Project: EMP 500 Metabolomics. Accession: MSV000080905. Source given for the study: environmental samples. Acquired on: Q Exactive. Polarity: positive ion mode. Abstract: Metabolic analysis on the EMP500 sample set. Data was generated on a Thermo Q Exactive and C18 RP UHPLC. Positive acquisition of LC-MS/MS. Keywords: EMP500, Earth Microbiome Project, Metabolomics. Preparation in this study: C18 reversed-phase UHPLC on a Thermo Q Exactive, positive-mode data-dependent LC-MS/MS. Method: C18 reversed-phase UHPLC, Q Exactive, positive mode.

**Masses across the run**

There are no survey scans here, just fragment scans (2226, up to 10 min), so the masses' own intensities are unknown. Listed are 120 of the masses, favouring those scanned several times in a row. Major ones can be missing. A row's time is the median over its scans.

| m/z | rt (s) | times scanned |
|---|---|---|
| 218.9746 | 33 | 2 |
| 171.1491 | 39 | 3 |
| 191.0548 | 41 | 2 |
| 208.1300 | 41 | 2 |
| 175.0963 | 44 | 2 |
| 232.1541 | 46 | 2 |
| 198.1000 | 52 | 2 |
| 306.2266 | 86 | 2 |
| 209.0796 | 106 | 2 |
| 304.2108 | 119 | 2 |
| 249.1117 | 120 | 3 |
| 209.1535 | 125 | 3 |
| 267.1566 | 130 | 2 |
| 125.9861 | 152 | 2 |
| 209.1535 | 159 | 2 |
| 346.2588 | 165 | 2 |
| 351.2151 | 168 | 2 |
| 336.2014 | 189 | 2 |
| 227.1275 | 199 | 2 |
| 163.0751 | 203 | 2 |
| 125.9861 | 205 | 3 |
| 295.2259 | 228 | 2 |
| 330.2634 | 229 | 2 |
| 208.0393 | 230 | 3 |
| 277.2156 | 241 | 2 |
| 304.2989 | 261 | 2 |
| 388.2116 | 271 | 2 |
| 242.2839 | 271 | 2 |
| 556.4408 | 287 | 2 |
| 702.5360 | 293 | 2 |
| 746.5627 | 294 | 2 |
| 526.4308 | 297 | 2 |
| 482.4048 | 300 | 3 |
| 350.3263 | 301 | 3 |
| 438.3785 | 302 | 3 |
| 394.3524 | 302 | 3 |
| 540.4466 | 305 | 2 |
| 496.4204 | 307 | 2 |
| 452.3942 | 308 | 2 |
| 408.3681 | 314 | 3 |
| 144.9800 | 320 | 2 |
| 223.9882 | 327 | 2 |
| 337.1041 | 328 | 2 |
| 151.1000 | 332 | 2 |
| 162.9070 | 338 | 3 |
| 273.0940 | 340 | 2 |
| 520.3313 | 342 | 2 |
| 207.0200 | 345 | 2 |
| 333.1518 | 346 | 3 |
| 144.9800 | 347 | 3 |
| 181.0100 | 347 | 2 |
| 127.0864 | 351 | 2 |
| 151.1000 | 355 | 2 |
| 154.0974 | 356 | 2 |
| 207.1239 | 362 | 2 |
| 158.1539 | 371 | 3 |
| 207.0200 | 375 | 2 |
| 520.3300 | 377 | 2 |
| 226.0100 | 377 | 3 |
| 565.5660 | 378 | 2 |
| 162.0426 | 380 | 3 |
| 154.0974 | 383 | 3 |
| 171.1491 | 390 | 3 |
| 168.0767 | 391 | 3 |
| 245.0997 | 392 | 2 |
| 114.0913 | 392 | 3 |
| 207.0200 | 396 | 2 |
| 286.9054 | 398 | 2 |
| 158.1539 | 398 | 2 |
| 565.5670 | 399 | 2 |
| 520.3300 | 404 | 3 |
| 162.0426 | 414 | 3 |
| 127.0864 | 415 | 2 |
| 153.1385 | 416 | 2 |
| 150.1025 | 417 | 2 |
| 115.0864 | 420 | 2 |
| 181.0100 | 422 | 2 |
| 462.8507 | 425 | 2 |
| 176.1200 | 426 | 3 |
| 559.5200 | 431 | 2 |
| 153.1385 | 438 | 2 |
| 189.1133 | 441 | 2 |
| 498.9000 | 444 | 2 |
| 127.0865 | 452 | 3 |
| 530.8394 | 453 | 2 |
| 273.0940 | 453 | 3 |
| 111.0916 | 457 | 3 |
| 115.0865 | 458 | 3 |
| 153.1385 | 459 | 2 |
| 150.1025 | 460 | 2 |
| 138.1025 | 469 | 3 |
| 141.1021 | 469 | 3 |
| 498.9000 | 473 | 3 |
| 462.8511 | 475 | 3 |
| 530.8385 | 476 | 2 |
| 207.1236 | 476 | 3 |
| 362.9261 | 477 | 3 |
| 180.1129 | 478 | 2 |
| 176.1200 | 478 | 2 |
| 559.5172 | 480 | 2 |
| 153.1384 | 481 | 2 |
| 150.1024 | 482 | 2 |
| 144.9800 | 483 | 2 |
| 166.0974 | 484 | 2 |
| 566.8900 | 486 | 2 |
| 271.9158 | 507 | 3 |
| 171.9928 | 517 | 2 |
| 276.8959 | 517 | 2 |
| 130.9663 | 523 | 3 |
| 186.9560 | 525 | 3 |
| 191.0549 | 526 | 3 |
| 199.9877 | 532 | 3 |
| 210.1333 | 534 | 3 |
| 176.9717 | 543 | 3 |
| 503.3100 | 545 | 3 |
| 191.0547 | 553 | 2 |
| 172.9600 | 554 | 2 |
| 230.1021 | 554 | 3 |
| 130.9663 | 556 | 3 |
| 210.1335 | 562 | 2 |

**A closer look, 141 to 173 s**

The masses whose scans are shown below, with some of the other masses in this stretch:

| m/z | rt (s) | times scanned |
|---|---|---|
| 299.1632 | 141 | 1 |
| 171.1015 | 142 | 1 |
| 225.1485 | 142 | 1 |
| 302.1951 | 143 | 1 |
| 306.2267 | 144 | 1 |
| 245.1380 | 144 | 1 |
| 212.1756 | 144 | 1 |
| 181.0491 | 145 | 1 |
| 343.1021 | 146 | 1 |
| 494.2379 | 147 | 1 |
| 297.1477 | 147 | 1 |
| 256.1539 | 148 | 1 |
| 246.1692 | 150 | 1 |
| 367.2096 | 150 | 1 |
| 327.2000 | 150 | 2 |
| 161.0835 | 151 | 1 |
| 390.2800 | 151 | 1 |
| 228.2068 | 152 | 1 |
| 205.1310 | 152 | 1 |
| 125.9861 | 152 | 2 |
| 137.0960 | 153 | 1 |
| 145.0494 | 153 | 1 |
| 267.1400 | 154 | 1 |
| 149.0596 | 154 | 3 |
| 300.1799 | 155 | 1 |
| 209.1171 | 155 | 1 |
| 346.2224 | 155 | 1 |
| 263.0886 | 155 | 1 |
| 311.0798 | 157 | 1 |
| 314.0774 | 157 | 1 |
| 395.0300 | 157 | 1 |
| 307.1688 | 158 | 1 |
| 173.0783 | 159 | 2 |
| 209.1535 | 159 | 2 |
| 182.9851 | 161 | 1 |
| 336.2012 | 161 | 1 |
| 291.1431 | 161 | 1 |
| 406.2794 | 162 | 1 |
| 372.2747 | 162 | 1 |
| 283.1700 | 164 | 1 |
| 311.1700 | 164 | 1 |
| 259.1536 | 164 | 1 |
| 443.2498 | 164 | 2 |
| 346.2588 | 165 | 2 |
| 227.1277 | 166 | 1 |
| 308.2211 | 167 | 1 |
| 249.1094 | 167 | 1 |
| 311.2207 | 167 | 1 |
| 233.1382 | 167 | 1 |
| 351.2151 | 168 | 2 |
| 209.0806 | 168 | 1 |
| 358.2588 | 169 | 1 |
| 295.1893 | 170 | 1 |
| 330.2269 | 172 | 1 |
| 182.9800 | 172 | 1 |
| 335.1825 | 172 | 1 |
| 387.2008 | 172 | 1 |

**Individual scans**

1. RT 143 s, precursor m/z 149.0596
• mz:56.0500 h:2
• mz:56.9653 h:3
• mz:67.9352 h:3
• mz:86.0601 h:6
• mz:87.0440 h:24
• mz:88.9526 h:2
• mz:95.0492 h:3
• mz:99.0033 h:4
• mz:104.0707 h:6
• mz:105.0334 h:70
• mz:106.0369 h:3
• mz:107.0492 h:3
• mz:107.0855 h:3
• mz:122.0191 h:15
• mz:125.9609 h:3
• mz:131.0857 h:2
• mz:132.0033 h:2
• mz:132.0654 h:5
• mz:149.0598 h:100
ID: Ion formula C9H9O2+; adduct and structure open. Possibly formed in the source.
Fragment ions: m/z 149.0598 precursor; m/z 107.0492 C7H7O+ (loss of C2H2O); m/z 105.0334 C7H5O+ (loss of C2H4O); m/z 95.0492 C6H7O+ (loss of C3H2O)

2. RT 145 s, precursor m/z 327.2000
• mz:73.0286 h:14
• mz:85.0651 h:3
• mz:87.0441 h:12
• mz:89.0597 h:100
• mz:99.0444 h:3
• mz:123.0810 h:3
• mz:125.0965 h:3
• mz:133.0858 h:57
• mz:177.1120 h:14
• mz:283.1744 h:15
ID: Likely heptaethylene glycol, OCCOCCOCCOCCOCCOCCOCCO (C14H30O8, [M+H]+). Likely class: Organooxygen compounds.
Fragment ions: m/z 283.1744 C12H27O7+ (loss of C2H4O); m/z 177.1120 C8H17O4+ (*CCOCCOCCOCCO); m/z 89.0597 C4H9O2+ (*CCOCCO); m/z 87.0441 C4H7O2+; m/z 73.0286 C3H5O2+
Possible structures for C14H30O8 [M+H]+ (probability): heptaethylene glycol, OCCOCCOCCOCCOCCOCCOCCO: 0.73; something else: 0.27

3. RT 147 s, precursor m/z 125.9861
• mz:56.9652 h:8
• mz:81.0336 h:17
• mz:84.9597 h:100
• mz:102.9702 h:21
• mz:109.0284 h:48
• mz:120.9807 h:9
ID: Likely calcium adduct ion: CaC3H4NO2+.

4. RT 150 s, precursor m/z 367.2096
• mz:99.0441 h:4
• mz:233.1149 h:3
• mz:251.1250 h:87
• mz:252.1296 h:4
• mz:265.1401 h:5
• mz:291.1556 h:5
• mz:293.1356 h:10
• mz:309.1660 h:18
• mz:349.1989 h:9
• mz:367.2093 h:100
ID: Likely formula C18H32O6 ([M+Na]+, ion C18H32NaO6+).
Fragment ions: m/z 367.2093 precursor; m/z 349.1989 C18H30NaO5+ (loss of H2O); m/z 309.1660 C15H26NaO5+ (loss of C3H6O); m/z 293.1356 C14H22NaO5+ (loss of C4H10O); m/z 291.1556 C15H24NaO4+ (loss of C3H8O2); m/z 265.1401 C13H22NaO4+ (loss of C5H10O2); m/z 251.1250 C12H20NaO4+ (loss of C6H12O2); m/z 99.0441 C5H7O2+

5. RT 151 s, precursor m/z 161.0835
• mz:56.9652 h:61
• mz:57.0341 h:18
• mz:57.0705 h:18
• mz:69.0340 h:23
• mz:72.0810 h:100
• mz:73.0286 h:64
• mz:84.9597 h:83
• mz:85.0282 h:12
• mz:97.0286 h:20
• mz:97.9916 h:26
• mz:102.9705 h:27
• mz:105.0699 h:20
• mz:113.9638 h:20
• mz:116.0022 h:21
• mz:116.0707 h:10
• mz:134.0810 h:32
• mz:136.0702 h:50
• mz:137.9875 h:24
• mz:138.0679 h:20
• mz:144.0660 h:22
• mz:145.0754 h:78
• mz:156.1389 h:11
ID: Low-mass fragments fit 105.0699 C8H9+, 72.0810 C4H10N+, 57.0705 C4H9+.

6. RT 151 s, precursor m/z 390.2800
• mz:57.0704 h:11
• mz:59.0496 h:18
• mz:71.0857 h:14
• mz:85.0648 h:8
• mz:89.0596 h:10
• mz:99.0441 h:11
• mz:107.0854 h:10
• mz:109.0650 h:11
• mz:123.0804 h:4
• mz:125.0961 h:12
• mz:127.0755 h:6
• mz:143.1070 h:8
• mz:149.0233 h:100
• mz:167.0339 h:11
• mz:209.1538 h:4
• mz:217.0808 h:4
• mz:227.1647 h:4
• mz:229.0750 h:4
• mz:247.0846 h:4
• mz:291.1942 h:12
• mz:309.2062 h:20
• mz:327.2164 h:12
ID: Low-mass fragments fit 143.1070 C8H15O2+, 127.0755 C7H11O2+, 109.0650 C7H9O+, 107.0854 C8H11+, 89.0596 C4H9O2+, 71.0857 C5H11+, 59.0496 C3H7O+, 57.0704 C4H9+.

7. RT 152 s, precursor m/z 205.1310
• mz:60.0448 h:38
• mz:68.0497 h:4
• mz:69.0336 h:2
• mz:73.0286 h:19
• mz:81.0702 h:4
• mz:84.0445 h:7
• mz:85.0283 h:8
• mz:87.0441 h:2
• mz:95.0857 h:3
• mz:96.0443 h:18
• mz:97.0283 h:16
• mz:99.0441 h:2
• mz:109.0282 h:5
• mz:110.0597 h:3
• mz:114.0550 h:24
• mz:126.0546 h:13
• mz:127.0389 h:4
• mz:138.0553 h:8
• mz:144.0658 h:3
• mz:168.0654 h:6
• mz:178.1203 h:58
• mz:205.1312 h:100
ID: Ion formula probably C10H18N2NaO+. This scan alone may not settle the call.
Fragment ions: m/z 205.1312 precursor; m/z 178.1203 C9H17NNaO+ (loss of HCN); m/z 110.0597 C6H8NO+ (loss of C4H10NNa); m/z 96.0443 C5H6NO+ (loss of C5H12NNa); m/z 95.0857 C7H11+ (loss of C3H7N2NaO); m/z 84.0445 C4H6NO+ (loss of C6H12NNa); m/z 81.0702 C6H9+ (loss of C4H9N2NaO); m/z 69.0336 C4H5O+ (loss of C6H13N2Na); m/z 68.0497 C4H6N+ (loss of C6H12NNaO); m/z 60.0448 C2H6NO+ (loss of C8H12NNa)

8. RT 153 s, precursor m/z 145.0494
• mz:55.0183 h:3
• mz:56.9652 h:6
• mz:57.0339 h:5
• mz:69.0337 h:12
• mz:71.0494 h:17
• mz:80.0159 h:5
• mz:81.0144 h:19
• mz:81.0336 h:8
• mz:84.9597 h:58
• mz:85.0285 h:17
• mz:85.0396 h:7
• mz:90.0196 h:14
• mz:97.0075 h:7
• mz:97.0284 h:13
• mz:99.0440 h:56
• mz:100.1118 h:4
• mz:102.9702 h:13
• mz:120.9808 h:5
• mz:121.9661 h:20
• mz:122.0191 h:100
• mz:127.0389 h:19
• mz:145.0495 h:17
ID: Ion formula probably C6H9O4+. Much of the strong signal is not assigned to this ion.

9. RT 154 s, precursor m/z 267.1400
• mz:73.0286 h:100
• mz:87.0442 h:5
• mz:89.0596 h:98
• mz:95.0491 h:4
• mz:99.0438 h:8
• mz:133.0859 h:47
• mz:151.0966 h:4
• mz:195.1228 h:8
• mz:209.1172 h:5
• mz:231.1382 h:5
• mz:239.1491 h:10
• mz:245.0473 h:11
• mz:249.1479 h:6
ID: Low-mass fragments fit 89.0596 C4H9O2+, 73.0286 C3H5O2+. Often a marker: 89.0596 (polyethylene glycol unit); isomers are possible.

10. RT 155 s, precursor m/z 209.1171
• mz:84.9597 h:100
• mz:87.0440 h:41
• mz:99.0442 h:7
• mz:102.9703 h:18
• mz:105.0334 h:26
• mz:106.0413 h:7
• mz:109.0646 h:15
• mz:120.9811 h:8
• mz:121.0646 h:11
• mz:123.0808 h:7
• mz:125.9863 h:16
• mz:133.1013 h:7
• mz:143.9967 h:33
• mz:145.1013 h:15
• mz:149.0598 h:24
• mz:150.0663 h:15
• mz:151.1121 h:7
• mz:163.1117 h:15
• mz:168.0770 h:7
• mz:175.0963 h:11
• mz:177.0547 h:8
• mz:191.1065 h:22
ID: Ion formula C12H17O3+; adduct and structure open.

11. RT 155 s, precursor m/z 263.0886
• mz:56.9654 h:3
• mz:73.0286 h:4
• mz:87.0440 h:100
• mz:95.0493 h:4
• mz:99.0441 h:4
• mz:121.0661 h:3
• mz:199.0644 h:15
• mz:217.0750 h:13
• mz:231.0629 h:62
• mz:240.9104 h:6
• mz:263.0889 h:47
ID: Ion formula probably C12H16NaO5+.
Fragment ions: m/z 263.0889 precursor; m/z 231.0629 C11H12NaO4+ (loss of CH4O); m/z 99.0441 C5H7O2+ (loss of C7H9NaO3); m/z 95.0493 C6H7O+ (loss of C6H9NaO4); m/z 87.0440 C4H7O2+ (loss of C8H9NaO3); m/z 73.0286 C3H5O2+ (loss of C9H11NaO3)

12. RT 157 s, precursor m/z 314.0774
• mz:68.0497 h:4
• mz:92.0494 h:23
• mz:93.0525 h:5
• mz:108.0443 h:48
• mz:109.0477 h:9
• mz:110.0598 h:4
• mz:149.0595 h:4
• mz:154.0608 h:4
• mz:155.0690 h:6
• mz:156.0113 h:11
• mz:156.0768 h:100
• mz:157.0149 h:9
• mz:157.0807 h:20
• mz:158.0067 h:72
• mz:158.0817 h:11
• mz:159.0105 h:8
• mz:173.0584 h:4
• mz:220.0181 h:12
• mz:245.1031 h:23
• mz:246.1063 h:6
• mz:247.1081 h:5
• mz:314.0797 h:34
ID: Low-mass fragments fit 158.0817 C7H12NO3+, 92.0494 C6H6N+.

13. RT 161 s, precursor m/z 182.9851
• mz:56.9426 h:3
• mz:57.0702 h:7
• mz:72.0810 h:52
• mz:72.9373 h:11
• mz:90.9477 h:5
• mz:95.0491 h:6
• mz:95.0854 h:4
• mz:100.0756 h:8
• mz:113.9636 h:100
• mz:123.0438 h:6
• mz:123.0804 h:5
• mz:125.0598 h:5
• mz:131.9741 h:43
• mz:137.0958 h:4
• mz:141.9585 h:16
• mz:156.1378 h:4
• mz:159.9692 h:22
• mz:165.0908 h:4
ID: Likely iron adduct ion: FeC5H7N2O2+.

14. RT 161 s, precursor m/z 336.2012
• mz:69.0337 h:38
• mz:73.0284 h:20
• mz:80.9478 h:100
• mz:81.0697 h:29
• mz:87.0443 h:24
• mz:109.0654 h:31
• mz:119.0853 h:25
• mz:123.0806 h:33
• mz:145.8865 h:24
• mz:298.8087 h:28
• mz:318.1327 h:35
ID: Likely formula C15H26O7 ([M+NH4]+, ion C15H30NO7+). This scan alone may not settle the call.
Fragment ions: m/z 123.0806 C8H11O+; m/z 119.0853 C9H11+; m/z 109.0654 C7H9O+; m/z 87.0443 C4H7O2+; m/z 81.0697 C6H9+; m/z 73.0284 C3H5O2+; m/z 69.0337 C4H5O+

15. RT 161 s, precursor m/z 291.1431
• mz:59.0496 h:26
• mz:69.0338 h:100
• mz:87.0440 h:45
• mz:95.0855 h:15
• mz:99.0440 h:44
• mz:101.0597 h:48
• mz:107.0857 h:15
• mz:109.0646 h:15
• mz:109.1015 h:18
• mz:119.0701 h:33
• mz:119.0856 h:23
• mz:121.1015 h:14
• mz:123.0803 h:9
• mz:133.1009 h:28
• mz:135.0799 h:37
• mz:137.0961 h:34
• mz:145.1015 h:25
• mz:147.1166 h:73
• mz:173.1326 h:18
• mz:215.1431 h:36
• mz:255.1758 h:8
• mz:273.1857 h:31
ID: Likely formula C13H22O7 ([M+H]+, ion C13H23O7+).
Fragment ions: m/z 147.1166 C11H15+; m/z 145.1015 C11H13+; m/z 137.0961 C9H13O+ (loss of C4H10O6); m/z 135.0799 C9H11O+; m/z 123.0803 C8H11O+ (loss of C5H12O6); m/z 121.1015 C9H13+ (loss of C4H10O7); m/z 119.0856 C9H11+; m/z 119.0701 C5H11O3+ (loss of C8H12O4); m/z 109.1015 C8H13+ (loss of C5H10O7); m/z 109.0646 C7H9O+ (loss of C6H14O6); m/z 107.0857 C8H11+ (loss of C5H12O7); m/z 101.0597 C5H9O2+ (loss of C8H14O5); m/z 99.0440 C5H7O2+ (loss of C8H16O5); m/z 95.0855 C7H11+ (loss of C6H12O7); m/z 87.0440 C4H7O2+; m/z 69.0338 C4H5O+; m/z 59.0496 C3H7O+
Possible structures for C13H22O7 [M+H]+ (probability): COC(=O)CC(C)OC(=O)CC(C)OC(=O)CC(C)O: 0.19; 3-[3-(4-hydroxybutanoyloxy)pentanoyloxy]butanoic acid, CCC(CC(=O)OC(C)CC(=O)O)OC(=O)CCCO: 0.04; something else: 0.77

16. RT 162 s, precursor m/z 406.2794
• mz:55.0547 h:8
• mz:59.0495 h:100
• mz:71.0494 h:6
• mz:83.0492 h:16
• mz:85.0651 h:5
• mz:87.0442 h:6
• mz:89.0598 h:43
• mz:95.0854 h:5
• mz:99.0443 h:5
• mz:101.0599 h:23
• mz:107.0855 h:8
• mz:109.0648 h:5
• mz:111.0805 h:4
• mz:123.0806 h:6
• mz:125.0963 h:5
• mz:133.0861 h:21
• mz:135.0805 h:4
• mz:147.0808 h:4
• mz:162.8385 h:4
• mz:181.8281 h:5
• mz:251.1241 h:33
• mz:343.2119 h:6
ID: Likely formula C20H36O7 ([M+NH4]+, ion C20H40NO7+).
Fragment ions: m/z 343.2119 C18H31O6+; m/z 147.0808 C10H11O+; m/z 135.0805 C9H11O+; m/z 125.0963 C8H13O+; m/z 123.0806 C8H11O+; m/z 111.0805 C7H11O+; m/z 109.0648 C7H9O+; m/z 107.0855 C8H11+; m/z 101.0599 C5H9O2+; m/z 99.0443 C5H7O2+; m/z 95.0854 C7H11+; m/z 89.0598 C4H9O2+; m/z 87.0442 C4H7O2+; m/z 85.0651 C5H9O+; m/z 83.0492 C5H7O+; m/z 71.0494 C4H7O+; m/z 59.0495 C3H7O+; m/z 55.0547 C4H7+

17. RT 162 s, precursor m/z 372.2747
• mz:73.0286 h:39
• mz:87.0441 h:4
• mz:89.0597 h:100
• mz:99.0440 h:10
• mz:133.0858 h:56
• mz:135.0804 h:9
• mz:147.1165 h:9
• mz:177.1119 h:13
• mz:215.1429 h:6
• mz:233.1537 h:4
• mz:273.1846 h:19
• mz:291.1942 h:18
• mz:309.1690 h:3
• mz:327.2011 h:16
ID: Ion formula probably C20H38NO5+.
Fragment ions: m/z 291.1942 C18H27O3+; m/z 273.1846 C18H25O2+; m/z 147.1165 C11H15+; m/z 135.0804 C9H11O+; m/z 99.0440 C5H7O2+; m/z 73.0286 C3H5O2+

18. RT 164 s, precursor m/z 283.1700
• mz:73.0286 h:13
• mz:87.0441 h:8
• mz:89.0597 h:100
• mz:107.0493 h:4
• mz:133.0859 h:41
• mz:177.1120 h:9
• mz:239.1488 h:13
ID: Low-mass fragments fit 89.0597 C4H9O2+, 87.0441 C4H7O2+, 73.0286 C3H5O2+. Often a marker: 89.0597 (polyethylene glycol unit); isomers are possible.

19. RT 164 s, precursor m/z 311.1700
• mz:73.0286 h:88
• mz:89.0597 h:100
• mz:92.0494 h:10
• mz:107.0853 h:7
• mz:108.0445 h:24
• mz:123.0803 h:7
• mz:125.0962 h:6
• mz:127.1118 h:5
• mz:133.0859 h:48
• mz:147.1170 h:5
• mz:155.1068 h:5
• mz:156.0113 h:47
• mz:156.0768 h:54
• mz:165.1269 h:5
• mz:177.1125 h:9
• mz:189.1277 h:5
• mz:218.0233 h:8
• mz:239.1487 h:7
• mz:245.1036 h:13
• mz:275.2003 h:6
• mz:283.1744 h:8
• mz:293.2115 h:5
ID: Likely formula C13H26O8 ([M+H]+, ion C13H27O8+). Likely class: Carboxylic acids and derivatives.
Fragment ions: m/z 283.1744 C12H27O7+ (loss of CO); m/z 239.1487 C10H23O6+ (loss of C3H4O2); m/z 177.1125 C8H17O4+ (loss of C5H10O4); m/z 165.1269 C11H17O+; m/z 155.1068 C9H15O2+; m/z 147.1170 C11H15+; m/z 127.1118 C8H15O+ (loss of C5H12O7); m/z 125.0962 C8H13O+; m/z 123.0803 C8H11O+; m/z 107.0853 C8H11+; m/z 89.0597 C4H9O2+; m/z 73.0286 C3H5O2+
Possible structures for C13H26O8 [M+H]+ (probability): O=COCCOCCOCCOCCOCCOCCO: 0.53; O=C(O)CCOCCOCCOCCOCCOCCO: 0.03; something else: 0.44

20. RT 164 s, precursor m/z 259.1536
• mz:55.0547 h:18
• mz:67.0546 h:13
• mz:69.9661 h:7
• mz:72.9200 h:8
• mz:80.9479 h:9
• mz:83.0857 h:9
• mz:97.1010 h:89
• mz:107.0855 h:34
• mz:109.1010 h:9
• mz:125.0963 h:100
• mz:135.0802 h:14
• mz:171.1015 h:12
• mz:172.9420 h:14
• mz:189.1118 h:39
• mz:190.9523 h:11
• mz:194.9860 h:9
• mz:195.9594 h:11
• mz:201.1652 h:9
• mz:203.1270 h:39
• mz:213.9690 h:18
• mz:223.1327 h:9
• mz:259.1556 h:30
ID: Likely formula C13H22O5 ([M+H]+, ion C13H23O5+).
Fragment ions: m/z 259.1556 precursor; m/z 223.1327 C13H19O3+ (loss of 2 H2O); m/z 203.1270 C10H19O4+ (loss of C3H4O); m/z 189.1118 C9H17O4+ (loss of C4H6O); m/z 171.1015 C9H15O3+ (loss of C4H8O2); m/z 135.0802 C9H11O+; m/z 125.0963 C8H13O+ (loss of C5H10O4); m/z 109.1010 C8H13+ (loss of C5H10O5); m/z 107.0855 C8H11+ (loss of C5H12O5); m/z 97.1010 C7H13+ (loss of C6H10O5); m/z 83.0857 C6H11+ (loss of C7H12O5); m/z 67.0546 C5H7+ (loss of C8H16O5); m/z 55.0547 C4H7+
Possible structures for C13H22O5 [M+H]+ (probability): COC(=O)CCCCCCCC(=O)OCC1CO1 (in silico): 0.05; 9-[(3-methyloxiran-2-yl)methoxy]-9-oxononanoic acid, CC1OC1COC(=O)CCCCCCCC(=O)O: 0.04; 10-(oxiran-2-ylmethoxy)-10-oxodecanoic acid, O=C(O)CCCCCCCCC(=O)OCC1CO1: 0.03; something else: 0.88

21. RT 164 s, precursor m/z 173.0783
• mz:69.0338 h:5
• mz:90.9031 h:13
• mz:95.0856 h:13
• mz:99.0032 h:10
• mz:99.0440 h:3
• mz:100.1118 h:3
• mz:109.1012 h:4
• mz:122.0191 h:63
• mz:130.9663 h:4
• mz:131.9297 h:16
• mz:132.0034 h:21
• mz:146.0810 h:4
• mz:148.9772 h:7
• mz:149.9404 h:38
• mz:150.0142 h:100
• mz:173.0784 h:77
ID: Ion formula probably C6H14NaO4+. This ion alone may not settle the call. Much of the strong signal is not assigned to this ion.

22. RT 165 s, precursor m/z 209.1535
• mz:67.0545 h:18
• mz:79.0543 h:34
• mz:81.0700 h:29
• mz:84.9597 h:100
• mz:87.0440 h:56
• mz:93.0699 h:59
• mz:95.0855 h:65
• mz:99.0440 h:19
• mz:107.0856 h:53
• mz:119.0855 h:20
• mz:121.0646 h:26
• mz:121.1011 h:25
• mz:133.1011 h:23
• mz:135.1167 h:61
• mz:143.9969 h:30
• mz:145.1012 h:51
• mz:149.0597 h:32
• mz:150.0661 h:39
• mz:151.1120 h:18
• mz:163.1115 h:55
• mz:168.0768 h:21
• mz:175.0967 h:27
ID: Ion formula C13H21O2+; adduct and structure open.
Fragment ions: m/z 163.1115 C11H15O+ (loss of C2H6O); m/z 151.1120 C10H15O+ (loss of C3H6O); m/z 145.1012 C11H13+; m/z 135.1167 C10H15+ (loss of C3H6O2); m/z 121.1011 C9H13+ (loss of C4H8O2); m/z 121.0646 C8H9O+ (loss of C5H12O); m/z 119.0855 C9H11+ (loss of C4H10O2); m/z 107.0856 C8H11+ (loss of C5H10O2); m/z 99.0440 C5H7O2+ (loss of C8H14); m/z 95.0855 C7H11+ (loss of C6H10O2); m/z 93.0699 C7H9+ (loss of C6H12O2); m/z 87.0440 C4H7O2+ (loss of C9H14); m/z 81.0700 C6H9+ (loss of C7H12O2); m/z 79.0543 C6H7+ (loss of C7H14O2); m/z 67.0545 C5H7+ (loss of C8H14O2)

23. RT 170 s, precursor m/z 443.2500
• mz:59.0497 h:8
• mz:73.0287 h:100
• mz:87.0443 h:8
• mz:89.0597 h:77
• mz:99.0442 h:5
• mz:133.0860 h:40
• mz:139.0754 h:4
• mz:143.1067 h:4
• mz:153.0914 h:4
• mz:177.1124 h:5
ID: Likely formula C19H38O11 ([M+H]+, ion C19H39O11+).
Fragment ions: m/z 177.1124 C8H17O4+; m/z 99.0442 C5H7O2+; m/z 89.0597 C4H9O2+; m/z 87.0443 C4H7O2+; m/z 73.0287 C3H5O2+; m/z 59.0497 C3H7O+
Possible structures for C19H38O11 [M+H]+ (probability): O=COCCOCCOCCOCCOCCOCCOCCOCCOCCO (in silico): 0.17; O=C(O)CCOCCOCCOCCOCCOCCOCCOCCOCCO: 0.05; something else: 0.78

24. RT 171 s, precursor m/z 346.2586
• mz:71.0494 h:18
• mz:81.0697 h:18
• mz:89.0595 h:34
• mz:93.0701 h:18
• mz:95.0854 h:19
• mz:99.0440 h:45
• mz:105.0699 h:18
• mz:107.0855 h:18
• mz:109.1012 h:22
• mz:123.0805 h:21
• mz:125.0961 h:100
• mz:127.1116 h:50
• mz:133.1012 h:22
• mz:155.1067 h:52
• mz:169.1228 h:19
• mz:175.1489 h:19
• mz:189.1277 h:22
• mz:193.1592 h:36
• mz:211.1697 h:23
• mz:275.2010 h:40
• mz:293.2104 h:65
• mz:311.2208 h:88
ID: Likely formula C18H32O5 ([M+NH4]+, ion C18H36NO5+).
Fragment ions: m/z 311.2208 C18H31O4+ (loss of H2O + NH3); m/z 293.2104 C18H29O3+ (loss of 2 H2O + NH3); m/z 275.2010 C18H27O2+; m/z 211.1697 C13H23O2+ (loss of C5H13NO3); m/z 189.1277 C13H17O+; m/z 175.1489 C13H19+; m/z 169.1228 C10H17O2+ (loss of C8H19NO3); m/z 155.1067 C9H15O2+ (loss of C9H21NO3); m/z 127.1116 C8H15O+; m/z 125.0961 C8H13O+; m/z 123.0805 C8H11O+; m/z 109.1012 C8H13+; m/z 107.0855 C8H11+; m/z 105.0699 C8H9+; m/z 99.0440 C5H7O2+; m/z 95.0854 C7H11+; m/z 93.0701 C7H9+; m/z 81.0697 C6H9+; m/z 71.0494 C4H7O+

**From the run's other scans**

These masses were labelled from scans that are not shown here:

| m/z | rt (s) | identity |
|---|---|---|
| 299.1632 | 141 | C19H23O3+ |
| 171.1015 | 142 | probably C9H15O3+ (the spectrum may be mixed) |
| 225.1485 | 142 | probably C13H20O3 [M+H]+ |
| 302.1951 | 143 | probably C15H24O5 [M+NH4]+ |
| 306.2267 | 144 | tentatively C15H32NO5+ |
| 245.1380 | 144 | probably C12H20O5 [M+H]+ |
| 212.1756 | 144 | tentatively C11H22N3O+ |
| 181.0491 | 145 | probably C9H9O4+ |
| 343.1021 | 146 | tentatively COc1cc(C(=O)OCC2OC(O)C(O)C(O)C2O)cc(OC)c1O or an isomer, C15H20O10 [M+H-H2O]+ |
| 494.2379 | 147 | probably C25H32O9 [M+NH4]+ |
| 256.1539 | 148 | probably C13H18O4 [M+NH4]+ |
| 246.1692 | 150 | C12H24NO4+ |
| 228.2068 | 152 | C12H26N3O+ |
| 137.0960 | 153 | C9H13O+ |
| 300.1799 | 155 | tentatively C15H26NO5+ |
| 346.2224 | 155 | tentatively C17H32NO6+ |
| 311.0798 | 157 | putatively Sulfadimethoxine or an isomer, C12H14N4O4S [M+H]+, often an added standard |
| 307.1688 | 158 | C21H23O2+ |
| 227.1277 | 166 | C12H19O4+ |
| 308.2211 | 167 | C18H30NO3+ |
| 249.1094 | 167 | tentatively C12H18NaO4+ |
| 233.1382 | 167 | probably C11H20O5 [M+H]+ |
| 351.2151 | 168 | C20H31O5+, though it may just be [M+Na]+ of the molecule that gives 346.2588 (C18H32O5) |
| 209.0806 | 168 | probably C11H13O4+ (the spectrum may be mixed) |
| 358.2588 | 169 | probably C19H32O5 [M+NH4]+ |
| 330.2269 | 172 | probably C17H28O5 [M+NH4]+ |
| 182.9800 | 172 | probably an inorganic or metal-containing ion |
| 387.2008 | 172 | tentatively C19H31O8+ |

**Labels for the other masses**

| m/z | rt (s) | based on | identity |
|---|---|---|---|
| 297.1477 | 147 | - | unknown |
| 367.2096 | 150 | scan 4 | probably C18H32O6 [M+Na]+ |
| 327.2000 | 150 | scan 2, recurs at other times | likely heptaethylene glycol, C14H30O8 [M+H]+, usually a lab contaminant (perhaps background, or a peak's tail) |
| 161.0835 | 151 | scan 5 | unknown |
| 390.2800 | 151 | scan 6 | unknown |
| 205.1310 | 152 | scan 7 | tentatively C10H18N2NaO+ |
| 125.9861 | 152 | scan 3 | probably a calcium adduct ion |
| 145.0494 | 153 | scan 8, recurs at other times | tentatively C6H9O4+ (the spectrum may be mixed) (perhaps background, or a peak's tail) |
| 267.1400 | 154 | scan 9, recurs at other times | unknown (perhaps background, or a peak's tail) |
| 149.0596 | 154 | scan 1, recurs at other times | C9H9O2+ (perhaps background, or a peak's tail) |
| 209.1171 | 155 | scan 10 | probably C12H17O3+ |
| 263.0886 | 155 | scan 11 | tentatively C12H16NaO5+ |
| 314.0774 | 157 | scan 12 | unknown |
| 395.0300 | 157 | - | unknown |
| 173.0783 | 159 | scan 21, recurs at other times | tentatively C6H14NaO4+ (the spectrum may be mixed) (perhaps background, or a peak's tail) |
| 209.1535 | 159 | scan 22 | C13H21O2+ |
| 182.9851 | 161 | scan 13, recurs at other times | probably an iron adduct ion (perhaps background, or a peak's tail) |
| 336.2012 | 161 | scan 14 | probably C15H26O7 [M+NH4]+ |
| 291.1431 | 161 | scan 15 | probably C13H22O7 [M+H]+ |
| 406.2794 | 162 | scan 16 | probably C20H36O7 [M+NH4]+ |
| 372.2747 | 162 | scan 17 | tentatively C20H38NO5+ |
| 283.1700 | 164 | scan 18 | unknown |
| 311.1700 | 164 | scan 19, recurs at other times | probably C13H26O8 [M+H]+ (perhaps background, or a peak's tail) |
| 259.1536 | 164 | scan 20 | probably C13H22O5 [M+H]+ |
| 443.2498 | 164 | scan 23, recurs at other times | probably C19H38O11 [M+H]+ (perhaps background, or a peak's tail) |
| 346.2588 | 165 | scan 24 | probably C18H32O5 [M+NH4]+ |
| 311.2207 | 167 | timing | probably [M+H-H2O]+ of the molecule that gives 346.2588 (C18H32O5) |
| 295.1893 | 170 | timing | probably [M+H-H2O]+ of the molecule that gives 330.2269 (C17H28O5) |
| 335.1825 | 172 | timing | probably [M+Na]+ of the molecule that gives 330.2269 (C17H28O5) |

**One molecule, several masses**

- At 165 s, 2 masses probably come from one molecule, C18H32O5: 346.2588 [M+NH4]+ and 311.2207 [M+H-H2O]+.
- At 172 s, 3 masses probably come from one molecule, C17H28O5: 330.2269 [M+NH4]+, 335.1825 [M+Na]+ and 295.1893 [M+H-H2O]+.